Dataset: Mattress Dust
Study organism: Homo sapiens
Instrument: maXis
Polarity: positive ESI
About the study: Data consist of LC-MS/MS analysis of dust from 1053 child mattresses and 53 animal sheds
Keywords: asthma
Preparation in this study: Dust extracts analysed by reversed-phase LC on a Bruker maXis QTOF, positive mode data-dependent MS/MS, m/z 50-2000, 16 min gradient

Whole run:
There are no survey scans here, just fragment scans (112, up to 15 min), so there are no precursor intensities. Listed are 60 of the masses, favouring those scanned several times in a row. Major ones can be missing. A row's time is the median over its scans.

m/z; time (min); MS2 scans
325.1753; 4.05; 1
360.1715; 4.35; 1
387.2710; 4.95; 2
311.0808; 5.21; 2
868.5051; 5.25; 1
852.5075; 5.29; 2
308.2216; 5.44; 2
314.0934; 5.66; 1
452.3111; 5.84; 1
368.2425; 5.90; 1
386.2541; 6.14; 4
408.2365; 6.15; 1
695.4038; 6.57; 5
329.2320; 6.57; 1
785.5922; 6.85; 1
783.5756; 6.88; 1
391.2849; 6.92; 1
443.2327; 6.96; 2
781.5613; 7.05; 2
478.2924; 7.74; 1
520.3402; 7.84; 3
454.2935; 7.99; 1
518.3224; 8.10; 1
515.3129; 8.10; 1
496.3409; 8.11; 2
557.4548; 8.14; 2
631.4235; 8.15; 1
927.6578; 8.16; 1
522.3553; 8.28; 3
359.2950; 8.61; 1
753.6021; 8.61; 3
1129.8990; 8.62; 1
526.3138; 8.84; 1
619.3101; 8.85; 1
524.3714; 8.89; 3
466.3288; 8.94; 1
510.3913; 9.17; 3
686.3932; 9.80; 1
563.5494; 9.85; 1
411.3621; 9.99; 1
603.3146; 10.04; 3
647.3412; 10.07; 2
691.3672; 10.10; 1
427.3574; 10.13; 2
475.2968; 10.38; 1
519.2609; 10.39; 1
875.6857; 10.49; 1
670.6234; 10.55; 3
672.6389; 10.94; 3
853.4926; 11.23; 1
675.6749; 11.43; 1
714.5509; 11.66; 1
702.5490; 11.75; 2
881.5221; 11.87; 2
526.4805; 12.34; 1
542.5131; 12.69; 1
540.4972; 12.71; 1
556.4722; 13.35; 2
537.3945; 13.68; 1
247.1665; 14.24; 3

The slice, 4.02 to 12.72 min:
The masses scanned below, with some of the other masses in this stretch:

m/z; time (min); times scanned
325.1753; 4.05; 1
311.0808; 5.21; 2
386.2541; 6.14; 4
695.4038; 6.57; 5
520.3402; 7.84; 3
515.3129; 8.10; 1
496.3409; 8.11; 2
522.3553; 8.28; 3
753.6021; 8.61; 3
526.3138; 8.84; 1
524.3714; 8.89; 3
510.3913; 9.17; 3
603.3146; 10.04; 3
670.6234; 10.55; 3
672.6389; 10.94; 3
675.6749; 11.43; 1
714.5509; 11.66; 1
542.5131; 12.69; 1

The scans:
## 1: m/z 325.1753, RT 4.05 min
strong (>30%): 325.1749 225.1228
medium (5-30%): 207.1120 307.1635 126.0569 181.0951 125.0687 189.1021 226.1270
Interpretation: Ion formula probably C16H25N2O5+. The call may need more than this one scan.
Peak assignments: 189.1021 = C11H13N2O+; 207.1120 = C11H15N2O2+; 225.1228 = C11H17N2O3+; 307.1635 = C16H23N2O4+; 325.1749 = C16H25N2O5+ precursor

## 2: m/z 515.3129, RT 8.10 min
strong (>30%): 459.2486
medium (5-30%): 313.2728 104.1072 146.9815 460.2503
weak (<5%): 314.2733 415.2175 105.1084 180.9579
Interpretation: Losses from the precursor: C4H8 to 459.2486. By mass alone: 104.1072 C5H14NO+. Commonly read as 104.1072 (choline), though other structures fit.

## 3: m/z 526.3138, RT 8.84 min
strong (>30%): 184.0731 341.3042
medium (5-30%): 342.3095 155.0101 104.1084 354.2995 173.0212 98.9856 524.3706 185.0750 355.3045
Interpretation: A weak lead: LPS 18:0, C24H48NO9P, [M+H]+.
Peak assignments: 155.0101 = C3H8O5P+; 173.0212 = C3H10O6P+; 184.0731 = C5H15NO4P+; 341.3042 = C21H41O3+; 354.2995 = C21H40NO3+

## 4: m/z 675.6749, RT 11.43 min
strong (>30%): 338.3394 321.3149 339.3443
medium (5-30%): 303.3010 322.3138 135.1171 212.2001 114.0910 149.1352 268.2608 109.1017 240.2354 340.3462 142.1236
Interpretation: Ion formula probably C44H87N2O2+. This ion alone may not settle the call.

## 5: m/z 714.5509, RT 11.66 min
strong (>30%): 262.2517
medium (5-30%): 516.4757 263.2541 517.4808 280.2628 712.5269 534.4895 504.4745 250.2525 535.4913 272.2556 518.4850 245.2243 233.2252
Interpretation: A weak lead: HexCer 34:2;O3, C40H75NO9, [M+H]+.
Peak assignments: 233.2252 = C17H29+; 250.2525 = C17H32N+; 262.2517 = C18H32N+; 280.2628 = C18H34NO+; 504.4745 = C33H62NO2+; 516.4757 = C34H62NO2+; 517.4808 = C31H65O5+; 534.4895 = C34H64NO3+

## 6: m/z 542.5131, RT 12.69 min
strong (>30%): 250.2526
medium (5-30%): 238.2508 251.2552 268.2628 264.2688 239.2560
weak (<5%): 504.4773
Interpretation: Likely the lipid Cer 33:0;O3 (C33H67NO4, [M+H]+).
Peak assignments: 250.2526 = C17H32N+; 264.2688 = C18H34N+; 268.2628 = C17H34NO+

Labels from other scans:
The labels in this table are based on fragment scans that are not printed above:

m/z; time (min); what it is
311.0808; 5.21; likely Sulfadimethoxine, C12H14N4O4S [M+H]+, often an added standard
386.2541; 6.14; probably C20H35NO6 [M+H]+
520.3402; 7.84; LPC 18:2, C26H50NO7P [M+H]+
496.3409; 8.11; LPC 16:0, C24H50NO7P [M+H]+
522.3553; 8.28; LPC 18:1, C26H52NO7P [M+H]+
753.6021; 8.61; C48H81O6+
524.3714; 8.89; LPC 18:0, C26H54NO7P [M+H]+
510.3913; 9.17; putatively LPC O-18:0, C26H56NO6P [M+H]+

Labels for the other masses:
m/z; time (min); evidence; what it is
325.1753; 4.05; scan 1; tentatively C16H25N2O5+
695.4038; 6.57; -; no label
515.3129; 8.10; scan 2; no label
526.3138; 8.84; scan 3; tentatively LPS 18:0, C24H48NO9P [M+H]+
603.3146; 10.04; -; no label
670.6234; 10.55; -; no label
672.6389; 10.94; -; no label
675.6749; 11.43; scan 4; tentatively C44H87N2O2+
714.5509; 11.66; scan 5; tentatively HexCer 34:2;O3, C40H75NO9 [M+H]+
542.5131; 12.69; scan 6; likely Cer 33:0;O3, C33H67NO4 [M+H]+